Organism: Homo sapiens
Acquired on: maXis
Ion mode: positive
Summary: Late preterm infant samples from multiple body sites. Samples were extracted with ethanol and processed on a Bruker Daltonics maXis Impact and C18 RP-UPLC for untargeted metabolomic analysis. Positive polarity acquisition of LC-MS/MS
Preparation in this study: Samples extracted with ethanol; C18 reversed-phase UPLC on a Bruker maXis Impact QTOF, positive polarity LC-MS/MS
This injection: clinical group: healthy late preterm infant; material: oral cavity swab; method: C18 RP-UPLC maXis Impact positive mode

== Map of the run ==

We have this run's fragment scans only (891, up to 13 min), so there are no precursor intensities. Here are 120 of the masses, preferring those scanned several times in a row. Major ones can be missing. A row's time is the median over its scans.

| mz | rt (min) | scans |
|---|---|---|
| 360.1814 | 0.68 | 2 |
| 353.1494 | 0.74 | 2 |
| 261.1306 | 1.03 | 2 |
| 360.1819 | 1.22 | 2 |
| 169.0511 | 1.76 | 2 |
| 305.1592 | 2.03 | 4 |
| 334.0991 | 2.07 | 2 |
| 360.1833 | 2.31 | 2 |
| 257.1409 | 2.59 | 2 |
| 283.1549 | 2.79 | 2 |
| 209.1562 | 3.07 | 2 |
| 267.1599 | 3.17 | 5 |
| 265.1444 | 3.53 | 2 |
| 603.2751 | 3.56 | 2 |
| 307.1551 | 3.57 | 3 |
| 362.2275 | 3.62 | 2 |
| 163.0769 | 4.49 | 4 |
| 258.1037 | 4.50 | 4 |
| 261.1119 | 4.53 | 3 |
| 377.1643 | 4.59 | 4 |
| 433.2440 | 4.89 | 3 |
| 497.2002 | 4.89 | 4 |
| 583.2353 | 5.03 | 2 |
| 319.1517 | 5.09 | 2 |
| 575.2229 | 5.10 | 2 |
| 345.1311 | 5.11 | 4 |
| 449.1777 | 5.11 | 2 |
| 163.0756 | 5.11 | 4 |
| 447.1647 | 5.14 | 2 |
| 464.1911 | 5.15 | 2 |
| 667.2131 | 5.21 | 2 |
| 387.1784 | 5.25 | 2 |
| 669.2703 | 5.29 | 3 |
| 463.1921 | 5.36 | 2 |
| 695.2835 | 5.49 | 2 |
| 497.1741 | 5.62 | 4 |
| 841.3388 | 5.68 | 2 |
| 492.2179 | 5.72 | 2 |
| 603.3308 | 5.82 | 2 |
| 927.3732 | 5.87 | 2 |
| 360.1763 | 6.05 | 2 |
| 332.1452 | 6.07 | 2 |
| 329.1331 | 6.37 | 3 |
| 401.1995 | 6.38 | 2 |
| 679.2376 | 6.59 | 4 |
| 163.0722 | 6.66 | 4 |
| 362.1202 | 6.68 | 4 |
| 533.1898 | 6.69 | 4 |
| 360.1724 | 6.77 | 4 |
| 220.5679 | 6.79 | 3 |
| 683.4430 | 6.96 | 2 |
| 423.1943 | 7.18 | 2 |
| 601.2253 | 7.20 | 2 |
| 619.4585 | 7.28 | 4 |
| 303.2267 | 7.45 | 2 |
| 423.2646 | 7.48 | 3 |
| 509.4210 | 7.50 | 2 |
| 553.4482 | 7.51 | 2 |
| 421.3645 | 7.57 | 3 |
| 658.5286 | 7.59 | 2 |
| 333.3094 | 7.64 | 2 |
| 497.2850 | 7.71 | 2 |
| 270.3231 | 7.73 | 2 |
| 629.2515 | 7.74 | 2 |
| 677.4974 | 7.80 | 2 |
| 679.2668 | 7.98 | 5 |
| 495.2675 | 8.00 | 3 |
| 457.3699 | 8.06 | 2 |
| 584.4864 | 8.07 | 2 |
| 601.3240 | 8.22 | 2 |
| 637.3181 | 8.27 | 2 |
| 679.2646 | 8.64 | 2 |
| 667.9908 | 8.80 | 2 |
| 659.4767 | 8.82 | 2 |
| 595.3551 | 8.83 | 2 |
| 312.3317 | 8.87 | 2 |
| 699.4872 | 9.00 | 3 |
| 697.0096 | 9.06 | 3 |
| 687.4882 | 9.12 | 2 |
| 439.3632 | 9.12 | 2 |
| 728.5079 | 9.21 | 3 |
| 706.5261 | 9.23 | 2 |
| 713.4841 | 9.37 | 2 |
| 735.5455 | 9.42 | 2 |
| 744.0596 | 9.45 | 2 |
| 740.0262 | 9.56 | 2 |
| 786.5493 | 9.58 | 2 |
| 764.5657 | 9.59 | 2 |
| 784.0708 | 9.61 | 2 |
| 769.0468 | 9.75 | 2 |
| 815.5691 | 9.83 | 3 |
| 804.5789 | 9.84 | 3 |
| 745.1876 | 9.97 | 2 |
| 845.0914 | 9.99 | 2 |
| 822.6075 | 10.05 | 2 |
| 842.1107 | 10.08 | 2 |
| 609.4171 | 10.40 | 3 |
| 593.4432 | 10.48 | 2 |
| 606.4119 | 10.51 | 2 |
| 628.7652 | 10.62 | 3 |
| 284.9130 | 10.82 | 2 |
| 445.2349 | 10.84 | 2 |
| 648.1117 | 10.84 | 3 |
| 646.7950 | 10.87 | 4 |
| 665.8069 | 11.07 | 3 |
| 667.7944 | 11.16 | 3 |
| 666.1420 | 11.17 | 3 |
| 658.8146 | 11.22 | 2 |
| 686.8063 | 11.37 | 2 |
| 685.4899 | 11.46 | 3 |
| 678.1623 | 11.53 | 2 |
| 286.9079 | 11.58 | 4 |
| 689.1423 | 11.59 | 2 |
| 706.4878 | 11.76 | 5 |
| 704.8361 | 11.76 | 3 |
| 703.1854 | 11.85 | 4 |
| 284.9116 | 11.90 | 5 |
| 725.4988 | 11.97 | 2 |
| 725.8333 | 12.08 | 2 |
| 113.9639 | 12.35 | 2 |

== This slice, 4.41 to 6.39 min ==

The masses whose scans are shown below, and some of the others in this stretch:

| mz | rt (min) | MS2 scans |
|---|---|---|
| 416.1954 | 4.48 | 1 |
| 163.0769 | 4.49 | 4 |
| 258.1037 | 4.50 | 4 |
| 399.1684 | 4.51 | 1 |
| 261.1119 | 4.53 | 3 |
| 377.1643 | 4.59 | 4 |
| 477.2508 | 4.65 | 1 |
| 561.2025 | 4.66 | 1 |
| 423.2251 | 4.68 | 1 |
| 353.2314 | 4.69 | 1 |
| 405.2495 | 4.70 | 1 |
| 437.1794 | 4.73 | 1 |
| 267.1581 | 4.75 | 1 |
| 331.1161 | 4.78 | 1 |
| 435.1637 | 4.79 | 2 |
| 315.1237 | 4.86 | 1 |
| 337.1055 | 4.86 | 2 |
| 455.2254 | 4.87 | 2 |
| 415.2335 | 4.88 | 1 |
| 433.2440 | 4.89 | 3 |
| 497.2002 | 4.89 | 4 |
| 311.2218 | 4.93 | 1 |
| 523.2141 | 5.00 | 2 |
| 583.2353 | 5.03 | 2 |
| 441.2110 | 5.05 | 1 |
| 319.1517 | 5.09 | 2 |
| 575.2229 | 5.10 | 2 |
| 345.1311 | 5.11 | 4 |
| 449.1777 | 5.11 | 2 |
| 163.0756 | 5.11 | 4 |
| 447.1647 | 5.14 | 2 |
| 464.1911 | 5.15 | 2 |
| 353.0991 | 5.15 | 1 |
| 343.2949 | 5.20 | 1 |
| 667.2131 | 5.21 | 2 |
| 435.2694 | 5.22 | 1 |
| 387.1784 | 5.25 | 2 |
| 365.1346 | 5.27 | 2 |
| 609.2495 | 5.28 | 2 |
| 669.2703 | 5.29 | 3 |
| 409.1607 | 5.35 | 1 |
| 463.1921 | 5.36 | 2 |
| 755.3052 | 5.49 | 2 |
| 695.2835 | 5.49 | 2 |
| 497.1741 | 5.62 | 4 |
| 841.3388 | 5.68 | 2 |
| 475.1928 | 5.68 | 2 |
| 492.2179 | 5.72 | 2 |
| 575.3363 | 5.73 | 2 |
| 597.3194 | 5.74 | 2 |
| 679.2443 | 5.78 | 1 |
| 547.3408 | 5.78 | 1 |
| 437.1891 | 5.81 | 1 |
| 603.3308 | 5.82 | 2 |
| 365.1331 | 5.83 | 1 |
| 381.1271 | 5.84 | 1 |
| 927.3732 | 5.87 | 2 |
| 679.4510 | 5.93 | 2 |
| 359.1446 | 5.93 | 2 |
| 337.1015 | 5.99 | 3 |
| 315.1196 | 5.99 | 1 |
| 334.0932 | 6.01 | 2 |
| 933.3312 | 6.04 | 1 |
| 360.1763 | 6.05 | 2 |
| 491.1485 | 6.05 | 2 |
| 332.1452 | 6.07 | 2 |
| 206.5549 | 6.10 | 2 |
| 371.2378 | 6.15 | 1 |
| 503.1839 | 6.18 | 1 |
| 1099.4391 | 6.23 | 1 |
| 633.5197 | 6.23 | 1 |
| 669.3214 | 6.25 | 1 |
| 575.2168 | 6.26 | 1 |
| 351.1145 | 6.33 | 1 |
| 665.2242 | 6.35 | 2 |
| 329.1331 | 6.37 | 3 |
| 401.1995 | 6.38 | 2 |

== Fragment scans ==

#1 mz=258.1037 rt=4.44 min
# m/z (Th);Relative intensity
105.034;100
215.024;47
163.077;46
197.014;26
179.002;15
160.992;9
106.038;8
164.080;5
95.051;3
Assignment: Likely calcium adduct ion: CaC10H20NO4+.

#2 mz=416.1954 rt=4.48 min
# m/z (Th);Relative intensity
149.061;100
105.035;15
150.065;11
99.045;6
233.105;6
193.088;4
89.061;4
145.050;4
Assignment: Ion formula probably C19H30NO9+.
Possible structures for C19H26O9 [M+NH4]+ (probability):
- O=C(O)CCC(=O)OCCOCCOCCOCCOC(=O)c1ccccc1 (in silico), p=17%
- not listed, p=83%
Peaks:
- m/z 149.061 C9H9O2+
- m/z 105.035 C7H5O+
- m/z 99.045 C5H7O2+

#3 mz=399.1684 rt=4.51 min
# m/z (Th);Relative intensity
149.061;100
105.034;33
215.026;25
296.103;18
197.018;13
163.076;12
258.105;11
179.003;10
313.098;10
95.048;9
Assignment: Likely formula C19H26O9 ([M+H]+, ion C19H27O9+).
Possible structures for C19H26O9 [M+H]+ (probability):
- O=C(O)CCC(=O)OCCOCCOCCOCCOC(=O)c1ccccc1 (in silico), p=20%
- not listed, p=80%
Peaks:
- m/z 163.076 C10H11O2+
- m/z 149.061 C9H9O2+
- m/z 105.034 C7H5O+
- m/z 95.048 C6H7O+

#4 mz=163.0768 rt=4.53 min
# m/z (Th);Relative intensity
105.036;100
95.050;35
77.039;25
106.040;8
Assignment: Composition C10H11O2+; not identified further. Some main peaks are unassigned, so the spectrum may be mixed.

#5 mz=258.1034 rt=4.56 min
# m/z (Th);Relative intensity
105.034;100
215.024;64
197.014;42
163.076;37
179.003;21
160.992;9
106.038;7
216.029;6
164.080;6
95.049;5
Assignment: Likely calcium adduct ion: CaC10H20NO4+.

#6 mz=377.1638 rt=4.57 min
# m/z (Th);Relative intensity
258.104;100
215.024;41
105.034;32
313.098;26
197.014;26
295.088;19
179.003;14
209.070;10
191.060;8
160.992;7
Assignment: Ranked ion formulas (unconfirmed): C18H25N4O3S+ 0.18. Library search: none.

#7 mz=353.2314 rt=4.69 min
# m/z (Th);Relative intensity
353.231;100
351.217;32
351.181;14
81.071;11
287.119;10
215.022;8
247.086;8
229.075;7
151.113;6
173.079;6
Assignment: Ion formula probably C20H33O5+. A better scan would help confirm this.

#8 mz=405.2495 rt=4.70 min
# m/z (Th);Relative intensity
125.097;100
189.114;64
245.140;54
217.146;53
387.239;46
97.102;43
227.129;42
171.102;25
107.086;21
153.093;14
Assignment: Ion formula probably C20H37O8+.
Peaks:
- m/z 387.239 C20H35O7+
- m/z 245.140 C12H21O5+
- m/z 227.129 C12H19O4+
- m/z 217.146 C11H21O4+
- m/z 189.114 C9H17O4+
- m/z 171.102 C9H15O3+
- m/z 153.093 C9H13O2+
- m/z 125.097 C8H13O+
- m/z 107.086 C8H11+
- m/z 97.102 C7H13+

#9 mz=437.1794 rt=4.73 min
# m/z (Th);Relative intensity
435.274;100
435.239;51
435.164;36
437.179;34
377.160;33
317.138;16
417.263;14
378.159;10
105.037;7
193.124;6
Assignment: Likely formula C20H30O9 ([M+Na]+, ion C20H30NaO9+). Some main peaks are unassigned, so the spectrum may be mixed.

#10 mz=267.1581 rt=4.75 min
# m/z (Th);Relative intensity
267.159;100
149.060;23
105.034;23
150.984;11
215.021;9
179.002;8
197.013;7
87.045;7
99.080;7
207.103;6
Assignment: Likely formula C15H22O4 ([M+H]+, ion C15H23O4+).
Possible structures for C15H22O4 [M+H]+ (probability):
- 2-(2-butoxyethoxy)ethyl benzoate, CCCCOCCOCCOC(=O)c1ccccc1, p=13%
- not listed, p=87%
Peaks:
- m/z 267.159 precursor
- m/z 207.103 C12H15O3+
- m/z 149.060 C9H9O2+
- m/z 105.034 C7H5O+
- m/z 99.080 C6H11O+
- m/z 87.045 C4H7O2+

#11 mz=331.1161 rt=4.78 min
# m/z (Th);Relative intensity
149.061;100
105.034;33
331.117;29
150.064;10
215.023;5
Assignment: Likely formula C16H20O6 ([M+Na]+, ion C16H20NaO6+).
Possible structures for C16H20O6 [M+Na]+ (probability):
- 2-[2-(2-prop-2-enoyloxyethoxy)ethoxy]ethyl benzoate, C=CC(=O)OCCOCCOCCOC(=O)c1ccccc1, p=9%
- CCOC(=O)CC1(C2(c3ccccc3)OCCO2)OCCO1, p=8%
- not listed, p=83%
Peaks:
- m/z 331.117 precursor
- m/z 149.061 C9H9O2+
- m/z 105.034 C7H5O+

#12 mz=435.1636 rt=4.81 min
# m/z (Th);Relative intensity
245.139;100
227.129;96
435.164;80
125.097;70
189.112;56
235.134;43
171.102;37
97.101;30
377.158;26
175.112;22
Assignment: Ion formula probably C20H28NaO9+. A better scan would help confirm this.
Peaks:
- m/z 435.164 precursor
- m/z 235.134 C14H19O3+
- m/z 227.129 C12H19O4+
- m/z 189.112 C9H17O4+
- m/z 175.112 C12H15O+
- m/z 171.102 C9H15O3+
- m/z 125.097 C8H13O+
- m/z 97.101 C7H13+

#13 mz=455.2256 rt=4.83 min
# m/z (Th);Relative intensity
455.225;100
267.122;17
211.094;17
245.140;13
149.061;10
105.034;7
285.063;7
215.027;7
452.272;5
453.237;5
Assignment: Ion formula probably C21H36NaO9+.
Peaks:
- m/z 455.225 precursor
- m/z 245.140 C12H21O5+
- m/z 211.094 C9H16NaO4+
- m/z 149.061 C9H9O2+
- m/z 105.034 C7H5O+

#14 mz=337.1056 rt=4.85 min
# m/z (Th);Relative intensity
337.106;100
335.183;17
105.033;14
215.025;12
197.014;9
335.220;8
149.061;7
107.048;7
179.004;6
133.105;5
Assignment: Ion formula probably C18H18NaO5+.

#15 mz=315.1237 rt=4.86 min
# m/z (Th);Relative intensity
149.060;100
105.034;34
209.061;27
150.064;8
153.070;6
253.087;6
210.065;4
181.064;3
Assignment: Tentatively Diethylene glycol dibenzoate, O=C(OCCOCCOC(=O)c1ccccc1)c1ccccc1 (C18H18O5, [M+H]+).
Possible structures for C18H18O5 [M+H]+ (probability):
- Diethylene glycol dibenzoate, O=C(OCCOCCOC(=O)c1ccccc1)c1ccccc1, p=52%
- O=C(OCCOCCO)c1ccc(C(=O)c2ccccc2)cc1 (in silico), p=8%
- not listed, p=40%
Peaks:
- m/z 253.087 C16H13O3+
- m/z 209.061 C14H9O2+
- m/z 153.070 C12H9+
- m/z 149.060 C9H9O2+
- m/z 105.034 C7H5O+

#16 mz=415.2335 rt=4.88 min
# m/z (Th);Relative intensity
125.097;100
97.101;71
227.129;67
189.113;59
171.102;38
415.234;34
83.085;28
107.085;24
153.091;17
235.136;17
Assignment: Ion formula probably C21H35O8+.
Peaks:
- m/z 415.234 precursor
- m/z 235.136 C14H19O3+
- m/z 227.129 C12H19O4+
- m/z 189.113 C9H17O4+
- m/z 171.102 C9H15O3+
- m/z 153.091 C9H13O2+
- m/z 125.097 C8H13O+
- m/z 107.085 C8H11+
- m/z 97.101 C7H13+
- m/z 83.085 C6H11+

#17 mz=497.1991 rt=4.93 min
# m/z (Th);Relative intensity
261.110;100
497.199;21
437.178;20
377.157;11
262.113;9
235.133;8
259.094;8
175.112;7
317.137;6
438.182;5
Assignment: Ion formula probably C22H34NaO11+. A better scan would help confirm this.
Peaks:
- m/z 497.199 precursor
- m/z 437.178 C20H30NaO9+
- m/z 317.137 C16H22NaO5+
- m/z 175.112 C12H15O+

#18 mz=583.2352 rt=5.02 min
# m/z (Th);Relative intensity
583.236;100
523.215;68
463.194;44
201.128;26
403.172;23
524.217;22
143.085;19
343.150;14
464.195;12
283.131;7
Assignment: Ion formula probably C26H40NaO13+.
Peaks:
- m/z 583.236 precursor
- m/z 523.215 C24H36NaO11+
- m/z 403.172 C20H28NaO7+
- m/z 343.150 C18H24NaO5+

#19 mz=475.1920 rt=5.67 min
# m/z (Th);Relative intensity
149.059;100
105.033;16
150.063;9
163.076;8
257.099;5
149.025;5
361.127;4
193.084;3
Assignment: Likely formula C25H30O9 ([M+H]+, ion C25H31O9+). This ion alone may not settle the call.
Peaks:
- m/z 163.076 C10H11O2+
- m/z 149.059 C9H9O2+
- m/z 149.025 C8H5O3+
- m/z 105.033 C7H5O+

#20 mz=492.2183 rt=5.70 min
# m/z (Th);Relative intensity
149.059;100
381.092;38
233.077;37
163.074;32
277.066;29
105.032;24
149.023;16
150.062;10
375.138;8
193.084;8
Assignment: Appears at about the same time as scan 19, and the two masses fit one molecule, C25H30O9, as [M+H]+ there and [M+NH4]+ here. So this ion is probably C25H34NO9+.
Peaks:
- m/z 163.074 C10H11O2+
- m/z 149.059 C9H9O2+
- m/z 149.023 C8H5O3+
- m/z 105.032 C7H5O+

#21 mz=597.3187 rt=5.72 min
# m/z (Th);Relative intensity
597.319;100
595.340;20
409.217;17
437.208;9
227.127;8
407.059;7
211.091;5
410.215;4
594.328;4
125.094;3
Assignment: Ion formula probably C29H50NaO11+. This ion alone may not settle the call.
Peaks:
- m/z 597.319 precursor
- m/z 437.208 C19H33O11+
- m/z 409.217 C20H34NaO7+
- m/z 125.094 C6H14NaO+

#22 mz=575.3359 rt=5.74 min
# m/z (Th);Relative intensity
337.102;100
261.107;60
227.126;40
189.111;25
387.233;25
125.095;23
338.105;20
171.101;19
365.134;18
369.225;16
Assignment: Ion formula probably C29H51O11+. Some main peaks are unassigned, so the spectrum may be mixed.

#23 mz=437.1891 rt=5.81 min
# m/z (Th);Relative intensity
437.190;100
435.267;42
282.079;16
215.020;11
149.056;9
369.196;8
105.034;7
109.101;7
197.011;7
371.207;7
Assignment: Ion formula probably C24H30NaO6+. A better scan would help confirm this.

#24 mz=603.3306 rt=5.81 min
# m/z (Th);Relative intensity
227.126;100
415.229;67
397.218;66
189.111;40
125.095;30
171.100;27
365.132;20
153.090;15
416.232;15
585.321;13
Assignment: Ion formula probably C30H51O12+. This ion alone may not settle the call.
Peaks:
- m/z 585.321 C30H49O11+
- m/z 415.229 C21H35O8+
- m/z 397.218 C21H33O7+
- m/z 227.126 C12H19O4+
- m/z 189.111 C9H17O4+
- m/z 171.100 C9H15O3+
- m/z 153.090 C9H13O2+
- m/z 125.095 C8H13O+

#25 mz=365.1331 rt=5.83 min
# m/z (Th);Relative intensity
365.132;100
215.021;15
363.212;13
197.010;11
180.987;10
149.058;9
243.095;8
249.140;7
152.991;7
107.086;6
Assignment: Ion formula probably C20H22NaO5+. This ion alone may not settle the call.

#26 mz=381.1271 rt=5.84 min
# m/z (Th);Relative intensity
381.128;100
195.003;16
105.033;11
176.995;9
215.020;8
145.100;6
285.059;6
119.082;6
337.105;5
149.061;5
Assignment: Likely formula C20H22O6 ([M+Na]+, ion C20H22NaO6+). This ion alone may not settle the call.
Peaks:
- m/z 381.128 precursor
- m/z 149.061 C9H9O2+

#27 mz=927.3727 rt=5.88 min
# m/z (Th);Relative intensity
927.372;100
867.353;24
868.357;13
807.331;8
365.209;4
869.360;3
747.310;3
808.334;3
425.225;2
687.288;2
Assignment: Precursor loses C2H4O2 to 867.353, C6H12O6 to 747.310. Formula: undetermined. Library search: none.

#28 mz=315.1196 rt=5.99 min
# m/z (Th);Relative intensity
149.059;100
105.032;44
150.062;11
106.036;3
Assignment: Likely Diethylene glycol dibenzoate, O=C(OCCOCCOC(=O)c1ccccc1)c1ccccc1 (C18H18O5, [M+H]+). A better scan would help confirm this.
Possible structures for C18H18O5 [M+H]+ (probability):
- Diethylene glycol dibenzoate, O=C(OCCOCCOC(=O)c1ccccc1)c1ccccc1, p=80%
- not listed, p=20%
Peaks:
- m/z 149.059 C9H9O2+ (*CCOC(=O)c1ccccc1)
- m/z 105.032 C7H5O+ benzoyl

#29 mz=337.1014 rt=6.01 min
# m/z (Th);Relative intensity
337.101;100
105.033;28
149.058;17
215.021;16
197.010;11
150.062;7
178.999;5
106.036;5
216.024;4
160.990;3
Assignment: Likely Diethylene glycol dibenzoate, O=C(OCCOCCOC(=O)c1ccccc1)c1ccccc1 (C18H18O5, [M+Na]+). A better scan would help confirm this.
Possible structures for C18H18O5 [M+Na]+ (probability):
- Diethylene glycol dibenzoate, O=C(OCCOCCOC(=O)c1ccccc1)c1ccccc1, p=82%
- not listed, p=18%

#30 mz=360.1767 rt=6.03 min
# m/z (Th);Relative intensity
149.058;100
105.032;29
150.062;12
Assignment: Ion formula probably C20H26NO5+. A better scan would help confirm this.
Peaks:
- m/z 149.058 C9H9O2+
- m/z 105.032 C7H5O+

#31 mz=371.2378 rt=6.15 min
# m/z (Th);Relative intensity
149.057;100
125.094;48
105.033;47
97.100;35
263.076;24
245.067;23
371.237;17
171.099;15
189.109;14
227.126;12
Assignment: Low-mass fragments fit 97.100 C7H13+. Formula: undetermined. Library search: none.

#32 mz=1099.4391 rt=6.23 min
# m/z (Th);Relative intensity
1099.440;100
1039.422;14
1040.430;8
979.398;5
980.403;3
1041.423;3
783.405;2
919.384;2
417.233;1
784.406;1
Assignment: Precursor loses C2H4O2 to 1039.422, C6H12O6 to 919.384. Formula: undetermined. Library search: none.

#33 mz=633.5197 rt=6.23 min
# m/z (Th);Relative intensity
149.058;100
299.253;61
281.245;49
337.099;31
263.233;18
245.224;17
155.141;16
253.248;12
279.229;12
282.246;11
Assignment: Formula: undetermined. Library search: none.

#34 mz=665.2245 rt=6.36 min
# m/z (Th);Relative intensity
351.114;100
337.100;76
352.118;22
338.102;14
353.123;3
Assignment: Ranked ion formulas (unconfirmed): C35H37O13+ 0.16; C28H41O18+ 0.10. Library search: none.

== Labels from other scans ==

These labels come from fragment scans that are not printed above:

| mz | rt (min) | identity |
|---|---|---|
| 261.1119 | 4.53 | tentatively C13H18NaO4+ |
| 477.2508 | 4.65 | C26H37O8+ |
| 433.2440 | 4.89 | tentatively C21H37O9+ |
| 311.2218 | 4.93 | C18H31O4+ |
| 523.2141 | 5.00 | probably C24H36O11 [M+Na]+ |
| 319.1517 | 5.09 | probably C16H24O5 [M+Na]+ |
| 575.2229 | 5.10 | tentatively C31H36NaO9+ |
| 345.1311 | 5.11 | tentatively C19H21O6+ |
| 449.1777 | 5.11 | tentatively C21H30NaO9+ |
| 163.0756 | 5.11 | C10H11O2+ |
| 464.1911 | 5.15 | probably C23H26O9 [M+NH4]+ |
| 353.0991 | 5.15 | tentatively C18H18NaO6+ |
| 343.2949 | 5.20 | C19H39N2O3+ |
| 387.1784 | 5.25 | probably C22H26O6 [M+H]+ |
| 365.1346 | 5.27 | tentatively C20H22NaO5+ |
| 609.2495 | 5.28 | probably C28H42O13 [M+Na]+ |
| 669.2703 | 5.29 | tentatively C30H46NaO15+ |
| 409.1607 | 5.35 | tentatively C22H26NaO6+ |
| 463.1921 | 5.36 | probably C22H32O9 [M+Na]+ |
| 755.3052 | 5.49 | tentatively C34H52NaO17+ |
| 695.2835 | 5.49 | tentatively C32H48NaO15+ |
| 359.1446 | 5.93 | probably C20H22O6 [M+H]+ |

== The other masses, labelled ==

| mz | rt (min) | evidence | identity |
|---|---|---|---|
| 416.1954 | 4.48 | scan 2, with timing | probably [M+NH4]+ of the molecule that gives 399.1684 (C19H26O9) |
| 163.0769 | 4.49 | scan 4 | probably C10H11O2+ (the spectrum may be mixed) |
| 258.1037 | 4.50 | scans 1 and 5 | probably a calcium adduct ion |
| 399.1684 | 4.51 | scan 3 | probably C19H26O9 [M+H]+ |
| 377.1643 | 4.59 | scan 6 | unlabelled |
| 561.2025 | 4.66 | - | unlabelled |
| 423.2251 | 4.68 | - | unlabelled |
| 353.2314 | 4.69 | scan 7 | tentatively C20H33O5+ |
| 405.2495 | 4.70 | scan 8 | tentatively C20H37O8+ |
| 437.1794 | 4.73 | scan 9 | probably C20H30O9 [M+Na]+ (the spectrum may be mixed) |
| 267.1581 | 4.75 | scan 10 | probably C15H22O4 [M+H]+ |
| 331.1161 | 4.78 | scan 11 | probably C16H20O6 [M+Na]+ |
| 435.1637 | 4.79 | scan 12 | tentatively C20H28NaO9+ |
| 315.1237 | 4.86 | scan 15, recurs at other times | tentatively Diethylene glycol dibenzoate, C18H18O5 [M+H]+, usually a lab contaminant (perhaps background, or a peak's tail) |
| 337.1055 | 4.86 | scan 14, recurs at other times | tentatively C18H18NaO5+ (perhaps background, or a peak's tail) |
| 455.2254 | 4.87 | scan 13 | tentatively C21H36NaO9+ |
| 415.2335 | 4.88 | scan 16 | tentatively C21H35O8+ |
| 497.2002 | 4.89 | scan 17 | tentatively C22H34NaO11+ |
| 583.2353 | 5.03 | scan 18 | tentatively C26H40NaO13+ |
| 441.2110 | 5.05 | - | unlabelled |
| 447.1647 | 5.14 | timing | probably [M+H]+ of the molecule that gives 464.1911 (C23H26O9) |
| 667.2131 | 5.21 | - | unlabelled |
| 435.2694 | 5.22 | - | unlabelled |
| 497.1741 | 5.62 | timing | probably [M+Na]+ of the molecule that gives 475.1928 (C25H30O9) |
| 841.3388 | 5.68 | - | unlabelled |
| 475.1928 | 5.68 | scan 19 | probably C25H30O9 [M+H]+ |
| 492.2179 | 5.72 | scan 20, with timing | probably [M+NH4]+ of the molecule that gives 475.1928 (C25H30O9) |
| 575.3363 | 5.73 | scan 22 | tentatively C29H51O11+ (the spectrum may be mixed) |
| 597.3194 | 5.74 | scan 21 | tentatively C29H50NaO11+ |
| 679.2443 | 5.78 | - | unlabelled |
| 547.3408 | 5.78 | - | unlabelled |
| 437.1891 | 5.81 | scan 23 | tentatively C24H30NaO6+ |
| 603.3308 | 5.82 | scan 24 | tentatively C30H51O12+ |
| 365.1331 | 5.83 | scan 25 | tentatively C20H22NaO5+ |
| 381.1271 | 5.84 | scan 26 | probably C20H22O6 [M+Na]+ |
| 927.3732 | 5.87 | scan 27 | unlabelled |
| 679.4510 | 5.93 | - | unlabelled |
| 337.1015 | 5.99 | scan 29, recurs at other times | likely Diethylene glycol dibenzoate, C18H18O5 [M+Na]+, usually a lab contaminant (perhaps background, or a peak's tail) |
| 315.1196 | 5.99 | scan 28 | likely Diethylene glycol dibenzoate, C18H18O5 [M+H]+, usually a lab contaminant |
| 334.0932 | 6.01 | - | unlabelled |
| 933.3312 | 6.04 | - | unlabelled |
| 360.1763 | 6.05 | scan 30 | tentatively C20H26NO5+ |
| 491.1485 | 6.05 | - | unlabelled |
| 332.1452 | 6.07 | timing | probably [M+NH4]+ of the molecule that gives 315.1196 (likely Diethylene glycol dibenzoate), usually a lab contaminant |
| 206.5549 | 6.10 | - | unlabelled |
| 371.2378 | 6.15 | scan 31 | unlabelled |
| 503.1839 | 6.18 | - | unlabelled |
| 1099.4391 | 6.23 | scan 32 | unlabelled |
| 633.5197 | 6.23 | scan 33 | unlabelled |
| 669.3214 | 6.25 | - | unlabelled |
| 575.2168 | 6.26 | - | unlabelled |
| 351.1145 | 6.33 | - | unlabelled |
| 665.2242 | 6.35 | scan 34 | unlabelled |
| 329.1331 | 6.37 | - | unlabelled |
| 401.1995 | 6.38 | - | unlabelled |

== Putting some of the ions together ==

- At 4.51 min, 2 masses probably come from one molecule, C19H26O9: 399.1684 [M+H]+ and 416.1954 [M+NH4]+.
- At 5.15 min, 2 masses probably come from one molecule, C23H26O9: 464.1911 [M+NH4]+ and 447.1647 [M+H]+.
- At 5.68 min, 3 masses probably come from one molecule, C25H30O9: 475.1928 [M+H]+, 497.1741 [M+Na]+ and 492.2179 [M+NH4]+.
- At 5.99 min, 2 masses probably come from one molecule, likely Diethylene glycol dibenzoate (C18H18O5), usually a lab contaminant: 315.1196 [M+H]+ and 332.1452 [M+NH4]+.